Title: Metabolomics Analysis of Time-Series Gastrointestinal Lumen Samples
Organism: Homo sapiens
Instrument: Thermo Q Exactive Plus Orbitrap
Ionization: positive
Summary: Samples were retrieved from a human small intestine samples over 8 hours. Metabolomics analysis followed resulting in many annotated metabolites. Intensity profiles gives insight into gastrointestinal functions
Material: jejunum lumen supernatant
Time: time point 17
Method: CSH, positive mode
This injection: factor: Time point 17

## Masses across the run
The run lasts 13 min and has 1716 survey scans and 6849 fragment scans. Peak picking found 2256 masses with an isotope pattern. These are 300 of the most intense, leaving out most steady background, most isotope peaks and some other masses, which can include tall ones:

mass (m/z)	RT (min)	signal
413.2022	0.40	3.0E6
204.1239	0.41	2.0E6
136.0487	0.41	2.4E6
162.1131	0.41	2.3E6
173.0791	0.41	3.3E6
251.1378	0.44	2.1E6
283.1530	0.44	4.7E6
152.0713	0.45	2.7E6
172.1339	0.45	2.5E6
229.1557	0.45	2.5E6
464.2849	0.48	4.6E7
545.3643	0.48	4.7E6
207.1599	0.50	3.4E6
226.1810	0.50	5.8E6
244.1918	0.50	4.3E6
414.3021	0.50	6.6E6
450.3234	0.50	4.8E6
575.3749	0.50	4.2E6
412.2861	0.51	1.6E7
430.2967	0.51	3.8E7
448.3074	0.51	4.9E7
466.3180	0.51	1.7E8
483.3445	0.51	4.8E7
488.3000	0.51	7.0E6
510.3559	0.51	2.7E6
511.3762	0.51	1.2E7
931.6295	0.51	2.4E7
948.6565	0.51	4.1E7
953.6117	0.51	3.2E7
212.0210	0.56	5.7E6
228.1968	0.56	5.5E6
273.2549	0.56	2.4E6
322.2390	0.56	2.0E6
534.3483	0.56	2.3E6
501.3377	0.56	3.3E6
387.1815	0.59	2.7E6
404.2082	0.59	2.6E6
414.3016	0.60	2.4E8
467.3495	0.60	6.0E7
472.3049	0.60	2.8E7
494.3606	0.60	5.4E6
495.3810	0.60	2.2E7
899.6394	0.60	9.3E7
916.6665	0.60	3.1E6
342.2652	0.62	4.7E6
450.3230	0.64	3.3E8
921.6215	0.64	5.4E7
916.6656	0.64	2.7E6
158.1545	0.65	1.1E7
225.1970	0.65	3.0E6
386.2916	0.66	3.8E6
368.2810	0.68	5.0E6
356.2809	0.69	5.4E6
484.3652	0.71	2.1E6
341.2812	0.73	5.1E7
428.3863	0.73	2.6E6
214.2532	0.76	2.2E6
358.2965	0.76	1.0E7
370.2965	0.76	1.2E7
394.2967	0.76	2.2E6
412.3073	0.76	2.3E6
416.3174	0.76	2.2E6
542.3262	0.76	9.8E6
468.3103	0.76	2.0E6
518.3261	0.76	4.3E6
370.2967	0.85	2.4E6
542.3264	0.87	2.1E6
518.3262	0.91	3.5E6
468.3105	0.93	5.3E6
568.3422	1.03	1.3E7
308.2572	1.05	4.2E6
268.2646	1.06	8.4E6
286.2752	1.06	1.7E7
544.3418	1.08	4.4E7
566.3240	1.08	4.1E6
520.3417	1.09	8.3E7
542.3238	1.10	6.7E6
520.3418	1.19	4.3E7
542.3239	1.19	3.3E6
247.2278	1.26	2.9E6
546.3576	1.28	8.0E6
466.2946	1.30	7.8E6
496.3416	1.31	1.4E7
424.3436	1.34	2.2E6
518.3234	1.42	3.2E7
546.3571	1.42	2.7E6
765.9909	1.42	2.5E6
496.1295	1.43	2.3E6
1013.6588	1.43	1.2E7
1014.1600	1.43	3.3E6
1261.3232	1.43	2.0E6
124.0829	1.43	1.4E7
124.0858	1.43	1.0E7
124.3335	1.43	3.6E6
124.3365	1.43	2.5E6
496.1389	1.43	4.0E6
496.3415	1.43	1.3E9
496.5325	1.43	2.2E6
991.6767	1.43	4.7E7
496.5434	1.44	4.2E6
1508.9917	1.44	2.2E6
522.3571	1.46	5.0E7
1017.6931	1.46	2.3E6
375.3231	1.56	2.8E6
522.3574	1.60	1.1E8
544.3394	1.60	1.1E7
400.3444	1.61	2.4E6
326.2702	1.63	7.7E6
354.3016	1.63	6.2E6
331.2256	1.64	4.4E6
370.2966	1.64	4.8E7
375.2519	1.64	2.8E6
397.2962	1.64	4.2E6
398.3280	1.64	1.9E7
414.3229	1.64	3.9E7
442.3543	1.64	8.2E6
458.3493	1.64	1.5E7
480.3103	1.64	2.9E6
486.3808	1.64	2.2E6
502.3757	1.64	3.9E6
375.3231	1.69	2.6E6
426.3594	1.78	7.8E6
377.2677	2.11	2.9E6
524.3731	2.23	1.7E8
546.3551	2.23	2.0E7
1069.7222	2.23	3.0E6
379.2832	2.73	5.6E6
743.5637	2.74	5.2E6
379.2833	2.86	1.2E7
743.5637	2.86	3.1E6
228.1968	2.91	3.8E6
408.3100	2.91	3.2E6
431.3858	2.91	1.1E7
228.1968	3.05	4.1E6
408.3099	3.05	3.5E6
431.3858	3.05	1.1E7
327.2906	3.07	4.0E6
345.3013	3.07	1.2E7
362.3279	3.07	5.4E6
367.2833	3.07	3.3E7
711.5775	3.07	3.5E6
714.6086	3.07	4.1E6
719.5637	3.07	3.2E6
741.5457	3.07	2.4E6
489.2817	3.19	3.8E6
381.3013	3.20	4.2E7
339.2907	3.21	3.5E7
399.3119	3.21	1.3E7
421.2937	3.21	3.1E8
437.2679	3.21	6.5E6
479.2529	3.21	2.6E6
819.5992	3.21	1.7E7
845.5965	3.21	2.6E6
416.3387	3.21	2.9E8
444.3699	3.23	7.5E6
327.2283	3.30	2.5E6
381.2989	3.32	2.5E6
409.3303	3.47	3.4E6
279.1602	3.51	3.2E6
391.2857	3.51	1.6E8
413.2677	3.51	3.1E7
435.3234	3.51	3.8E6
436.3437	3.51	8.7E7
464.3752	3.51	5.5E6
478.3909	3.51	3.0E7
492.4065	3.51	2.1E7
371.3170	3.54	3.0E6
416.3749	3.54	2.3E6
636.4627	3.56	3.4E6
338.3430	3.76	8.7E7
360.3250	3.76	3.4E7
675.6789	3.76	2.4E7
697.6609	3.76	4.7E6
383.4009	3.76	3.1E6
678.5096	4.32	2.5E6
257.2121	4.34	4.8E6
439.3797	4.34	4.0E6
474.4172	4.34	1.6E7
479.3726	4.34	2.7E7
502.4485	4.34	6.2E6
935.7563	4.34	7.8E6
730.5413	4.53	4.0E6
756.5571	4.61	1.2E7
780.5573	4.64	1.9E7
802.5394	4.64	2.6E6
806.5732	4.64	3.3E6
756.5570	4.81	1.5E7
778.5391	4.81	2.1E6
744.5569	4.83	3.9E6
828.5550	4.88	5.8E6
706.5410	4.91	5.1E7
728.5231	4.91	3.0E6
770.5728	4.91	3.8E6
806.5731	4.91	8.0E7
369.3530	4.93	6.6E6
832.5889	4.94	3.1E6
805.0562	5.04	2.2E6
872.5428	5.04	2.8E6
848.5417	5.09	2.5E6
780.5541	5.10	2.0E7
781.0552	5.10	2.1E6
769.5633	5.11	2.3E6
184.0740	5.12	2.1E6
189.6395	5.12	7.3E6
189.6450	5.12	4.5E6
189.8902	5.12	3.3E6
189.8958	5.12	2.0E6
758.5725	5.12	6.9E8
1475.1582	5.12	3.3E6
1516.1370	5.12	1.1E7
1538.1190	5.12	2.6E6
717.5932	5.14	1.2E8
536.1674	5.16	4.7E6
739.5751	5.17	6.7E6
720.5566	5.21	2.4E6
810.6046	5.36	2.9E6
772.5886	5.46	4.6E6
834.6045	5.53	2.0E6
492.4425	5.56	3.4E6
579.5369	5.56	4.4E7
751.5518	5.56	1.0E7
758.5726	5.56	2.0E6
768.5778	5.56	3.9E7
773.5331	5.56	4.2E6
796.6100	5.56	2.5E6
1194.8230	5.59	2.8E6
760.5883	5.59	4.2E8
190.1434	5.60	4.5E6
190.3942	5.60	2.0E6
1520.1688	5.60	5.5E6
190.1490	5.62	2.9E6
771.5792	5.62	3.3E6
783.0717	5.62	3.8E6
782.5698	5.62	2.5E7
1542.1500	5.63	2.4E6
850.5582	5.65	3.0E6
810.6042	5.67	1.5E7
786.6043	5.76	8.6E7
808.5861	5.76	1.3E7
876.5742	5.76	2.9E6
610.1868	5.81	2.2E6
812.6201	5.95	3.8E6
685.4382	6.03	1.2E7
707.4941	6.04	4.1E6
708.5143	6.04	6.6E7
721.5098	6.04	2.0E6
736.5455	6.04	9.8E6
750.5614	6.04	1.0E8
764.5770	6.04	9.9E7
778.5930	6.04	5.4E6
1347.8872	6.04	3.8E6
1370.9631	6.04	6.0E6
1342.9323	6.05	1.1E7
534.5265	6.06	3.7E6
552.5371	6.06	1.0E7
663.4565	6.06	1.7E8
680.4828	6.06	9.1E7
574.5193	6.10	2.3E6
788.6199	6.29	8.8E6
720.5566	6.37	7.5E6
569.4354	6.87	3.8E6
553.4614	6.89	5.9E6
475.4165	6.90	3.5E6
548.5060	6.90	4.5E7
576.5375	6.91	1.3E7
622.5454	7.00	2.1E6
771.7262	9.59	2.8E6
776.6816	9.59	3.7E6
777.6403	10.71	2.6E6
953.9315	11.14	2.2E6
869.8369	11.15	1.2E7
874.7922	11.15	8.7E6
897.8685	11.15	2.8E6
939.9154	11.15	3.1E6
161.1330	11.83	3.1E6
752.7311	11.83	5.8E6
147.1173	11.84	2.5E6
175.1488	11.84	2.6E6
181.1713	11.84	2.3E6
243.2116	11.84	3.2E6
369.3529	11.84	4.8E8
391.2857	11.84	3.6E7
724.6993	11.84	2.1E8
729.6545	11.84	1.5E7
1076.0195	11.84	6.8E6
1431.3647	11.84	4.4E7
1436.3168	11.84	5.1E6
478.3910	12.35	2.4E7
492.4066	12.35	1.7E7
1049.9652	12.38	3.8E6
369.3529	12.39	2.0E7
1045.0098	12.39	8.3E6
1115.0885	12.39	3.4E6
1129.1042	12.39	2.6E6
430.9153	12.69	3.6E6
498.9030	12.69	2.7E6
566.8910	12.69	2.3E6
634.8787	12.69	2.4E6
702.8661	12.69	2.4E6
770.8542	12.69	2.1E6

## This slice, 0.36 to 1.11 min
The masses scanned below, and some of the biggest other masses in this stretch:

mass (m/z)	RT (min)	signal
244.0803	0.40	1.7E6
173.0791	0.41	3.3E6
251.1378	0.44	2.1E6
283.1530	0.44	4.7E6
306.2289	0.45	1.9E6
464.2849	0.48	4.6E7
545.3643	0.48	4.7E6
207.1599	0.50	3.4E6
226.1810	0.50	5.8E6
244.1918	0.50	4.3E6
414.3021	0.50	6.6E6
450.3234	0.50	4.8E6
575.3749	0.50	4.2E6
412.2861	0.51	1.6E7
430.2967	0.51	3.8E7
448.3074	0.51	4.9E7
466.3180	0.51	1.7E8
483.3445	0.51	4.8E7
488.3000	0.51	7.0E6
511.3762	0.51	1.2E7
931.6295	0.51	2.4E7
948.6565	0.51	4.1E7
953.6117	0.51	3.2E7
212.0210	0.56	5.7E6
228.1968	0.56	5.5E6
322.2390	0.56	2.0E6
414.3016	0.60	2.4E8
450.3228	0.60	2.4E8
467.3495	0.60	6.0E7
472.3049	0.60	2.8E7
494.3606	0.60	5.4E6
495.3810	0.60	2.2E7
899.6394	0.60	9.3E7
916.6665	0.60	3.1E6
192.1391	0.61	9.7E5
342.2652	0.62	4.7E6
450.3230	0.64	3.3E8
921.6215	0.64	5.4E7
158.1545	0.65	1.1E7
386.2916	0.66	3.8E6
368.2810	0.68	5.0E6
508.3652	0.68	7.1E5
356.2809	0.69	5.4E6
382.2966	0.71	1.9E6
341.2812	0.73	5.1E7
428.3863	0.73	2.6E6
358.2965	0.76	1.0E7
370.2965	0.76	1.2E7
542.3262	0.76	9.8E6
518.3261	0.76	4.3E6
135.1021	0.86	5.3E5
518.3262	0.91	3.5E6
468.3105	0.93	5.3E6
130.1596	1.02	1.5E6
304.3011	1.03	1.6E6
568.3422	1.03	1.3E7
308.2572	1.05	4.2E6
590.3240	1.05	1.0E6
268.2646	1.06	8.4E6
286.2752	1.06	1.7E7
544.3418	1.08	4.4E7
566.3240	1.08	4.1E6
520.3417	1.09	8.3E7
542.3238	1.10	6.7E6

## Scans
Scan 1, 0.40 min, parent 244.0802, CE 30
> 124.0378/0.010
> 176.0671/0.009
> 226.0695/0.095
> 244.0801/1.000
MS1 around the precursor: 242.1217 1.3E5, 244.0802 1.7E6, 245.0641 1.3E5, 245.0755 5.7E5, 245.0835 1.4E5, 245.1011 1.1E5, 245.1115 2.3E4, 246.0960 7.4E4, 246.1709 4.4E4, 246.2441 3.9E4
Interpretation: Composition C8H15NNaO6+; not identified further.
Fragment ions: 124.0378: C4H7NNaO2+ (loss of C4H8O4); 226.0695: C8H13NNaO5+ (loss of H2O); 244.0801: C8H15NNaO6+ (precursor)

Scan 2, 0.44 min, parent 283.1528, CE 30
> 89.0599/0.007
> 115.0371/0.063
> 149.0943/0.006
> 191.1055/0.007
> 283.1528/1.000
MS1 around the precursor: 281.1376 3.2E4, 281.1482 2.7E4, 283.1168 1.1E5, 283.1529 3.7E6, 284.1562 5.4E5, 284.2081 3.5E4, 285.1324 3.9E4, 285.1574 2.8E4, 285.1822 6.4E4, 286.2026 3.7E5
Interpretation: Ion C13H24NaO5+, likely [M+Na]+ of C13H24O5; structure open.
Fragment ions: 89.0599: C4H9O2+ (loss of C9H15NaO3); 115.0371: C3H8NaO3+ (loss of C10H16O2); 149.0943: C8H14NaO+ (loss of C5H10O4); 191.1055: C10H16NaO2+ (loss of C3H8O3); 283.1528: C13H24NaO5+ (precursor)

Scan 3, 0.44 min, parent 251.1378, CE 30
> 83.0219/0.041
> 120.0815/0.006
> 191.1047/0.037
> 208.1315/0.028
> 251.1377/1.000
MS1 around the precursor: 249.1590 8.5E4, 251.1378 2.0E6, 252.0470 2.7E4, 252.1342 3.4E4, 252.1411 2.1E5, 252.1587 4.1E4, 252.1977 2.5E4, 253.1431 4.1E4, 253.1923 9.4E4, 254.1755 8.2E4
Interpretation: Ion C11H20N2NaO3+, likely [M+Na]+ of C11H20N2O3; structure open.
Fragment ions: 120.0815: C8H10N+; 191.1047: C10H16NaO2+ (loss of CH4N2O); 208.1315: C10H19NNaO2+ (loss of HNCO); 251.1377: C11H20N2NaO3+ (precursor)

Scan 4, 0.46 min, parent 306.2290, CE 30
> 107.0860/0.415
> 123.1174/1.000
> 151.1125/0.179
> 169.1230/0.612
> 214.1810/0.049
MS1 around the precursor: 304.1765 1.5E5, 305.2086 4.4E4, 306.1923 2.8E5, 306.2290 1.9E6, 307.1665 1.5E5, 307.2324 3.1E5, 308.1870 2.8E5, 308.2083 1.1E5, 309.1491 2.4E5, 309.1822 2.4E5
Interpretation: Precursor ion composition C15H32NO5+; no structure assigned.
Fragment ions: 107.0860: C8H11+; 123.1174: C9H15+; 151.1125: C10H15O+; 214.1810: C12H24NO2+ (loss of C3H8O3)

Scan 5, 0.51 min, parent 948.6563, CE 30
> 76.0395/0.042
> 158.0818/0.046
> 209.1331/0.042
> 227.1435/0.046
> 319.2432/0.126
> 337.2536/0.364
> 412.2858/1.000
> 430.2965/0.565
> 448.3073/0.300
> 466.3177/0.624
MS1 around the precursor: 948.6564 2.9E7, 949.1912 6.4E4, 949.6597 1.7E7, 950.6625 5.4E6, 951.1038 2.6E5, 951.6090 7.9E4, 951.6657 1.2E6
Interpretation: [2M+NH4]+ of C26H43NO6; best candidate, uncertain: glycocholic acid, CC(CCC(=O)NCC(=O)O)C1CCC2C3C(O)CC4CC(O)CCC4(C)C3CC(O)C12C. Class: Steroids and steroid derivatives. This ion alone may not settle the call.
Fragment ions: 76.0395: C2H6NO2+; 158.0818: C7H12NO3+; 209.1331: C16H17+; 227.1435: C16H19O+; 319.2432: C24H31+; 337.2536: C24H33O+; 412.2858: C26H38NO3+; 430.2965: C26H40NO4+; 448.3073: C26H42NO5+; 466.3177: C26H44NO6+

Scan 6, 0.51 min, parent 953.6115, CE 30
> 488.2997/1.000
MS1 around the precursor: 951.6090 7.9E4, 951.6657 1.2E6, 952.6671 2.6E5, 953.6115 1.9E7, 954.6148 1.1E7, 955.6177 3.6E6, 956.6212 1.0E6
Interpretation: Comes out with scan 5, and the two masses fit one molecule, C26H43NO6, as [2M+NH4]+ there and [2M+Na]+ here. So this ion is probably C52H86N2NaO12+.
Fragment ions: 488.2997: C26H43NNaO6+

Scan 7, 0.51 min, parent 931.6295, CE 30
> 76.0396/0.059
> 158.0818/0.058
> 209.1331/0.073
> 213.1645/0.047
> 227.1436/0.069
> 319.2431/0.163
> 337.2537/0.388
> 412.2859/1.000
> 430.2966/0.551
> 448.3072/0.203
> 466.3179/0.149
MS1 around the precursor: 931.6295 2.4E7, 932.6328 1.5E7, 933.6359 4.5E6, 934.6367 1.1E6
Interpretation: Appears at about the same time as scan 5, and together they fit one molecule, C26H43NO6, as [2M+NH4]+ there and [2M+H]+ here. The ion is then C52H87N2O12+.
Fragment ions: 76.0396: C2H6NO2+; 158.0818: C7H12NO3+; 209.1331: C16H17+; 213.1645: C16H21+; 227.1436: C16H19O+; 319.2431: C24H31+; 337.2537: C24H33O+; 412.2859: C26H38NO3+; 430.2966: C26H40NO4+; 448.3072: C26H42NO5+; 466.3179: C26H44NO6+

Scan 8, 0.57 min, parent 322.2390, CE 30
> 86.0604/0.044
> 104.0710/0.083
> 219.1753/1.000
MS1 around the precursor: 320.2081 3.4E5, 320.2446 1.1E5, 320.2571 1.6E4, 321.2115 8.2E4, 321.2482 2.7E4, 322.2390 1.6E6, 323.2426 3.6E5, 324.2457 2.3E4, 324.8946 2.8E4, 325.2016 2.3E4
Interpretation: Composition C19H32NO3+; not identified further.
Fragment ions: 86.0604: C4H8NO+; 104.0710: C4H10NO2+; 219.1753: C15H23O+ (loss of C4H9NO2)

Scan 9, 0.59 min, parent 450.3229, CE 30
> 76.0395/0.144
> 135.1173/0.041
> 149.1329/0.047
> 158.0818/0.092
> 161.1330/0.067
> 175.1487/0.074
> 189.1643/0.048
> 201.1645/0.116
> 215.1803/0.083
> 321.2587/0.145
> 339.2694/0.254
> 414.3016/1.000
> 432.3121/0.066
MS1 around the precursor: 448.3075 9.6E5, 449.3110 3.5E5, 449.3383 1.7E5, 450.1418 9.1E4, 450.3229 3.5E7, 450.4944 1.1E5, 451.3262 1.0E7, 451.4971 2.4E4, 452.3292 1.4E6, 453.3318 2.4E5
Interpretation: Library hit: Glycoursodeoxycholic acid; C26H43NO5; [M+H]+; CC(CCC(=O)NCC(=O)O)C1CCC2C3C(O)CC4CC(O)CCC4(C)C3CCC12C. The isomer glycodeoxycholic acid (CC(CCC(=O)NCC(=O)O)C1CCC2C3CCC4CC(O)CCC4(C)C3CC(O)C12C) fits about as well.
Fragment ions: 76.0395: C2H6NO2+; 135.1173: C10H15+; 149.1329: C11H17+; 158.0818: C7H12NO3+; 161.1330: C12H17+; 175.1487: C13H19+; 189.1643: C14H21+; 201.1645: C15H21+; 215.1803: C16H23+; 321.2587: C24H33+; 339.2694: C24H35O+; 414.3016: C26H40NO3+ (loss of 2 H2O); 432.3121: C26H42NO4+ (loss of H2O)

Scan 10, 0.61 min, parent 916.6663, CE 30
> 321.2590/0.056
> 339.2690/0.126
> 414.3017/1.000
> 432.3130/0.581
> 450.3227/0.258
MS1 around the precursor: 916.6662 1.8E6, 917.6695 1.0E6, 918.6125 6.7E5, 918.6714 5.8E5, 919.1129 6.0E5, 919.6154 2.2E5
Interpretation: Appears at about the same time as scan 9, and the two masses fit one molecule, C26H43NO5, as [M+H]+ there and [2M+NH4]+ here. The ion is then C52H90N3O10+.
Fragment ions: 321.2590: C24H33+; 339.2690: C24H35O+; 414.3017: C26H40NO3+; 432.3130: C26H42NO4+; 450.3227: C26H44NO5+

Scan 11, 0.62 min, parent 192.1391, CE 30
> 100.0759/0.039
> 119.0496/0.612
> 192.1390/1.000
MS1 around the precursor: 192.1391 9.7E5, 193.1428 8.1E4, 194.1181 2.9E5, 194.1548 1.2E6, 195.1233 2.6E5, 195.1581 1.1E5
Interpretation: Composition C12H18NO+; not identified further. Class: Benzene and substituted derivatives.
Fragment ions: 100.0759: C5H10NO+ (loss of C7H8); 119.0496: C8H7O+ (loss of C4H11N); 192.1390: C12H18NO+ (precursor)

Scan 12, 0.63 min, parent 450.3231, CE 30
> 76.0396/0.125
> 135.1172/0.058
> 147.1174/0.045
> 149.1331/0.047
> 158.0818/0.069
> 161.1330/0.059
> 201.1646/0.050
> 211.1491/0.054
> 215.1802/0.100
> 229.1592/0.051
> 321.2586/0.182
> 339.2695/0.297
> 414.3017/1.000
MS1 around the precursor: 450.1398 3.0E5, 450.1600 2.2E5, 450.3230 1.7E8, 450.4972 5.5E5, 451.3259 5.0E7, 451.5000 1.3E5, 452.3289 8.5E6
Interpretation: Composition C26H44NO5+; not identified further.
Fragment ions: 76.0396: C2H6NO2+; 135.1172: C10H15+; 147.1174: C11H15+; 149.1331: C11H17+; 158.0818: C7H12NO3+; 161.1330: C12H17+; 201.1646: C15H21+; 211.1491: C16H19+; 215.1802: C16H23+; 229.1592: C16H21O+; 321.2586: C24H33+; 339.2695: C24H35O+; 414.3017: C26H40NO3+ (loss of 2 H2O)

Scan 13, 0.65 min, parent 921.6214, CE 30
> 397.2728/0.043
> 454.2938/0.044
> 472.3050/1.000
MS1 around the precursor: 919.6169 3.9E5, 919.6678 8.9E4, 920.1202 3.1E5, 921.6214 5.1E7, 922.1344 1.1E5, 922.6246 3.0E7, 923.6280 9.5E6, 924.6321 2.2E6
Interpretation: Appears at about the same time as scan 12, and the two masses fit one molecule, C26H43NO5, as [M+H]+ there and [2M+Na]+ here. That would make the ion C52H86N2NaO10+.
Fragment ions: 397.2728: C24H38NaO3+; 454.2938: C26H41NNaO4+; 472.3050: C26H43NNaO5+

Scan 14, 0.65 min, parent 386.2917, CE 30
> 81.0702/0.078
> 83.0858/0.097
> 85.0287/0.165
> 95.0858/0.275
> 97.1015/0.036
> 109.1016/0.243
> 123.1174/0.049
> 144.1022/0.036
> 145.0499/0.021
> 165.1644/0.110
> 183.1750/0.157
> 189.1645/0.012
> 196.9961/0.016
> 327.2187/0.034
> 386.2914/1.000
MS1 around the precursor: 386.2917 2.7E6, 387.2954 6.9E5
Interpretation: Fragments are those of a acylcarnitine. Mass fits CAR 14:1;O, C21H39NO5, as [M+H]+.
Fragment ions: 81.0702: C6H9+; 83.0858: C6H11+; 85.0287: C4H5O2+; 95.0858: C7H11+; 97.1015: C7H13+; 109.1016: C8H13+; 123.1174: C9H15+; 144.1022: C7H14NO2+; 145.0499: C6H9O4+; 165.1644: C12H21+; 183.1750: C12H23O+; 189.1645: C14H21+; 327.2187: C18H31O5+ (loss of C3H9N); 386.2914: C21H40NO5+ (precursor)

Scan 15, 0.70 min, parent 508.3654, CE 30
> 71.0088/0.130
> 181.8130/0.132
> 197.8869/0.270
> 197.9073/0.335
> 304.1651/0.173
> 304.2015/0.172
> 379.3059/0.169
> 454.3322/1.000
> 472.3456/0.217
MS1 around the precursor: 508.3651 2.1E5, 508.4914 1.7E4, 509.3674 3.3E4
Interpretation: [M+H]+ of C29H49NO6; a weak lead is Val-CA, CC(C)C(NC(=O)CCC(C)C1CCC2C3C(O)CC4CC(O)CCC4(C)C3CC(O)C12C)C(=O)O or something close to it.

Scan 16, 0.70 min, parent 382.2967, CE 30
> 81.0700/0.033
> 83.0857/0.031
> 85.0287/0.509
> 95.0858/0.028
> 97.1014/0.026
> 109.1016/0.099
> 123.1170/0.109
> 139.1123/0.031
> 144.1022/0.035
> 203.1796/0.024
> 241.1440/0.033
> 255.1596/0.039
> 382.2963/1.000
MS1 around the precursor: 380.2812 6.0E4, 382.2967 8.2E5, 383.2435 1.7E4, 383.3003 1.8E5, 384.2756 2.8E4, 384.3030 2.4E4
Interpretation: Composition C22H40NO4+; not identified further.
Fragment ions: 81.0700: C6H9+; 83.0857: C6H11+; 85.0287: C4H5O2+; 95.0858: C7H11+; 97.1014: C7H13+; 109.1016: C8H13+; 123.1170: C9H15+; 139.1123: C9H15O+; 144.1022: C7H14NO2+; 203.1796: C15H23+ (loss of C7H17NO4); 241.1440: C13H21O4+ (loss of C9H19N); 255.1596: C14H23O4+ (loss of C8H17N); 382.2963: C22H40NO4+ (precursor)

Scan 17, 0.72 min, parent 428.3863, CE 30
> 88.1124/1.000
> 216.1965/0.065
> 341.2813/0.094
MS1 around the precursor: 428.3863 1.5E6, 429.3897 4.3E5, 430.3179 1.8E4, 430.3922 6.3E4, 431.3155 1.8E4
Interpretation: Formula only (level 4): C24H49N3O3, [M+H]+.
Fragment ions: 88.1124: C5H14N+; 216.1965: C12H26NO2+; 341.2813: C19H37N2O3+ (loss of C5H13N)

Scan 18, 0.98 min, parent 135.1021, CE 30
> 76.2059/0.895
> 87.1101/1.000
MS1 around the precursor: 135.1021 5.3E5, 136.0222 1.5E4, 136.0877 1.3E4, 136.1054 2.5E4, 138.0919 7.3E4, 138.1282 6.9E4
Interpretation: Composition C6H15O3+; not identified further. This scan alone may not settle the call. Some main peaks are unassigned, so the spectrum may be mixed.

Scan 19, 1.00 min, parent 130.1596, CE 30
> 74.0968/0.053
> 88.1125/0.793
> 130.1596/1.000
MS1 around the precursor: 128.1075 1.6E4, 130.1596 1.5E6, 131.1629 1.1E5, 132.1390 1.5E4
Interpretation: Composition C8H20N+; not identified further. Class: Organonitrogen compounds.
Fragment ions: 74.0968: C4H12N+ (loss of C4H8); 88.1125: C5H14N+ (loss of C3H6); 130.1596: C8H20N+ (precursor)

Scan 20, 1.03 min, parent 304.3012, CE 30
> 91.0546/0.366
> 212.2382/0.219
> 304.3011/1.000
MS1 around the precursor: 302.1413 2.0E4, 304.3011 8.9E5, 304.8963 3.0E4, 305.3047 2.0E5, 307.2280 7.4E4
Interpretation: Composition C21H38N+; not identified further. Class: Benzene and substituted derivatives.
Fragment ions: 91.0546: C7H7+; 212.2382: C14H30N+ (loss of C7H8); 304.3011: C21H38N+ (precursor)

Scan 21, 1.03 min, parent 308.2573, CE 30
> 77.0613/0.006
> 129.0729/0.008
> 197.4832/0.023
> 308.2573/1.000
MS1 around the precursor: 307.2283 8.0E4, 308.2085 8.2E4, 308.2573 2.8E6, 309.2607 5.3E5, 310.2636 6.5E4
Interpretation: Composition C17H35NNaO2+; not identified further. This ion alone may not settle the call.

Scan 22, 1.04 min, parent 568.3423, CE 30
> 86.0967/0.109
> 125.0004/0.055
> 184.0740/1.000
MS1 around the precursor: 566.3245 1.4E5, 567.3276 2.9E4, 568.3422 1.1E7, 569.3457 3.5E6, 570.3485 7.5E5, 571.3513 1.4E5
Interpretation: Probably LPC 22:6, C30H50NO7P, as [M+H]+.
Fragment ions: 86.0967: C5H12N+; 125.0004: C2H6O4P+; 184.0740: C5H15NO4P+

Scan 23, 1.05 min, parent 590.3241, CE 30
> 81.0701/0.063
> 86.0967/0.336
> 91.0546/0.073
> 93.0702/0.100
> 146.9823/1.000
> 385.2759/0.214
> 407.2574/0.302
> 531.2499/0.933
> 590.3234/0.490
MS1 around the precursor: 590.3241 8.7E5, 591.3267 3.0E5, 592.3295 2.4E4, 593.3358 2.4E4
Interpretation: Elutes with scan 22, and together they fit one molecule, C30H50NO7P, as [M+H]+ there and [M+Na]+ here. Tentatively the lipid LPC 22:6 (C30H50NO7P, [M+Na]+).
Fragment ions: 81.0701: C6H9+; 86.0967: C5H12N+; 91.0546: C7H7+; 93.0702: C7H9+; 146.9823: C2H5NaO4P+; 385.2759: C25H37O3+; 531.2499: C27H41NaO7P+ (loss of C3H9N); 590.3234: C30H50NNaO7P+ (precursor)

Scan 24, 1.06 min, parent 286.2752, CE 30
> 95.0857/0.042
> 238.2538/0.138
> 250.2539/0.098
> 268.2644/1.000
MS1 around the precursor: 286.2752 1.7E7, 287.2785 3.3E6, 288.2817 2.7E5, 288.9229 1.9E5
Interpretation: Ion C17H36NO2+, likely [M+H]+ of C17H35NO2; structure open. Class: Organooxygen compounds.
Fragment ions: 95.0857: C7H11+; 238.2538: C16H32N+ (loss of CH4O2); 250.2539: C17H32N+ (loss of 2 H2O); 268.2644: C17H34NO+ (loss of H2O)

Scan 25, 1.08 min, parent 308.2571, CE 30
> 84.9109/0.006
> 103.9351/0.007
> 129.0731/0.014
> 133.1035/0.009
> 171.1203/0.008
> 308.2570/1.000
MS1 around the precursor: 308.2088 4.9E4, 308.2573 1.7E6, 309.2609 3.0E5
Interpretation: Appears at about the same time as scan 24, and together they fit one molecule, C17H35NO2, as [M+H]+ there and [M+Na]+ here. So this ion is probably C17H35NNaO2+.

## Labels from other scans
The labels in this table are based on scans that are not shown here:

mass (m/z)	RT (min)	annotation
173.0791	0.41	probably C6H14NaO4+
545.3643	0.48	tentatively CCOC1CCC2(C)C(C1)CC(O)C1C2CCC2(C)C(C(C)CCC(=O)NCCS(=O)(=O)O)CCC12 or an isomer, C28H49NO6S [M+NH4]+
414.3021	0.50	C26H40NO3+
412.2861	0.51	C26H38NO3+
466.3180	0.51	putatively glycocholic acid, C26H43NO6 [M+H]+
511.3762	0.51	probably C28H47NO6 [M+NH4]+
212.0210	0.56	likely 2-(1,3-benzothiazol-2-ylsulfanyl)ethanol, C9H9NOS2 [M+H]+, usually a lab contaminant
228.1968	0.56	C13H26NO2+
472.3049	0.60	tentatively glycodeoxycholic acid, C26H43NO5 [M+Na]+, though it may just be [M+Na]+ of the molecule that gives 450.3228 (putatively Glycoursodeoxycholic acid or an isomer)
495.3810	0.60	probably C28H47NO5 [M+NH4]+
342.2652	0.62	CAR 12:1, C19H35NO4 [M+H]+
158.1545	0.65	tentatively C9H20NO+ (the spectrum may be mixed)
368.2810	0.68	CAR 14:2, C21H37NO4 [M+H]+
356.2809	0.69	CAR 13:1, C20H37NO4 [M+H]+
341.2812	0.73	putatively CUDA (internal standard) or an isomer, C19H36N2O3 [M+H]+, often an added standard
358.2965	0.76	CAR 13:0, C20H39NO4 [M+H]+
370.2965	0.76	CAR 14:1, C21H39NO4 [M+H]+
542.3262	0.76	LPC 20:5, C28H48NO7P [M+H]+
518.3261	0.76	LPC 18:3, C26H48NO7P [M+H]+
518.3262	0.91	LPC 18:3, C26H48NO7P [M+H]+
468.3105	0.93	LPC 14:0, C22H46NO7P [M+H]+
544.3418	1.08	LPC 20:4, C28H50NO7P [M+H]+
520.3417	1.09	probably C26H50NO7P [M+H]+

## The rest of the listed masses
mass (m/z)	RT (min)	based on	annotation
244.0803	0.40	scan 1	C8H15NNaO6+
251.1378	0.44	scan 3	probably C11H20N2O3 [M+Na]+
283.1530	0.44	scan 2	probably C13H24O5 [M+Na]+
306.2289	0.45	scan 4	C15H32NO5+
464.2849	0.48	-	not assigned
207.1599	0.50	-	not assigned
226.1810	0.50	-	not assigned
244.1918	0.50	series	probably a PEG-type polymer or detergent, in a series 44.026 Da apart in neutral mass
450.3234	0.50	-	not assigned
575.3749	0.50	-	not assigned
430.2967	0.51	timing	probably [M+H-2H2O]+ of the molecule that gives 466.3180 (putatively glycocholic acid)
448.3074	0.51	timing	probably [M+H-H2O]+ of the molecule that gives 466.3180 (putatively glycocholic acid)
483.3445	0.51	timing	probably [M+NH4]+ of the molecule that gives 466.3180 (putatively glycocholic acid)
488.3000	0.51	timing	probably [M+Na]+ of the molecule that gives 466.3180 (putatively glycocholic acid)
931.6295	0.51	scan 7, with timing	probably [2M+H]+ of the molecule that gives 466.3180 (putatively glycocholic acid)
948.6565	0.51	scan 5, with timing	probably [2M+NH4]+ of the molecule that gives 466.3180 (putatively glycocholic acid)
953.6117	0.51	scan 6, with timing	probably [2M+Na]+ of the molecule that gives 466.3180 (putatively glycocholic acid)
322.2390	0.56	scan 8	C19H32NO3+
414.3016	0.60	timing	probably [M+H-2H2O]+ of the molecule that gives 450.3228 (putatively Glycoursodeoxycholic acid or an isomer)
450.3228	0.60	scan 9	putatively Glycoursodeoxycholic acid or an isomer, C26H43NO5 [M+H]+
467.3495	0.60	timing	probably [M+NH4]+ of the molecule that gives 450.3228 (putatively Glycoursodeoxycholic acid or an isomer)
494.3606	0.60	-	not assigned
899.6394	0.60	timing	probably [2M+H]+ of the molecule that gives 450.3228 (putatively Glycoursodeoxycholic acid or an isomer)
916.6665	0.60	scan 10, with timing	probably [2M+NH4]+ of the molecule that gives 450.3228 (putatively Glycoursodeoxycholic acid or an isomer)
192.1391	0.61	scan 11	C12H18NO+
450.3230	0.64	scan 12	C26H44NO5+
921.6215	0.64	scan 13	C52H86N2NaO10+
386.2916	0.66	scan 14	CAR 14:1;O, C21H39NO5 [M+H]+
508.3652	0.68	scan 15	tentatively Val-CA or an isomer, C29H49NO6 [M+H]+
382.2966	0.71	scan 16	C22H40NO4+
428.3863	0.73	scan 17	probably C24H49N3O3 [M+H]+
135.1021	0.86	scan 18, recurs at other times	probably C6H15O3+ (the spectrum may be mixed) (perhaps background, or a peak's tail)
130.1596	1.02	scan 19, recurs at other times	C8H20N+ (perhaps background, or a peak's tail)
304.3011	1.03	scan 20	C21H38N+
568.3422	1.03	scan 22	likely LPC 22:6, C30H50NO7P [M+H]+
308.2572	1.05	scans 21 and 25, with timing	probably [M+Na]+ of the molecule that gives 286.2752 (C17H35NO2)
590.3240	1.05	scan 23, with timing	probably [M+Na]+ of the molecule that gives 568.3422 (likely LPC 22:6)
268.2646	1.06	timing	probably [M+H-H2O]+ of the molecule that gives 286.2752 (C17H35NO2)
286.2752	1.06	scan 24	probably C17H35NO2 [M+H]+
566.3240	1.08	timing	probably [M+Na]+ of the molecule that gives 544.3418 (LPC 20:4)
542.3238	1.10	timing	probably [M+Na]+ of the molecule that gives 520.3417 (C26H50NO7P)

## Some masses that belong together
- At 0.51 min, 8 masses probably come from one molecule, putatively glycocholic acid (C26H43NO6): 466.3180 [M+H]+, 488.3000 [M+Na]+, 483.3445 [M+NH4]+, 448.3074 [M+H-H2O]+, 430.2967 [M+H-2H2O]+, 931.6295 [2M+H]+, 953.6117 [2M+Na]+ and 948.6565 [2M+NH4]+.
- At 0.60 min, 5 masses probably come from one molecule, putatively Glycoursodeoxycholic acid or an isomer (C26H43NO5): 450.3228 [M+H]+, 467.3495 [M+NH4]+, 414.3016 [M+H-2H2O]+, 899.6394 [2M+H]+ and 916.6665 [2M+NH4]+.
- At 1.03 min, 2 masses probably come from one molecule, likely LPC 22:6 (C30H50NO7P): 568.3422 [M+H]+ and 590.3240 [M+Na]+.
- At 1.06 min, 3 masses probably come from one molecule, C17H35NO2: 286.2752 [M+H]+, 308.2572 [M+Na]+ and 268.2646 [M+H-H2O]+.
- At 1.08 min, 2 masses probably come from one molecule, LPC 20:4 (C28H50NO7P): 544.3418 [M+H]+ and 566.3240 [M+Na]+.
- At 1.09 min, 2 masses probably come from one molecule, C26H50NO7P: 520.3417 [M+H]+ and 542.3238 [M+Na]+.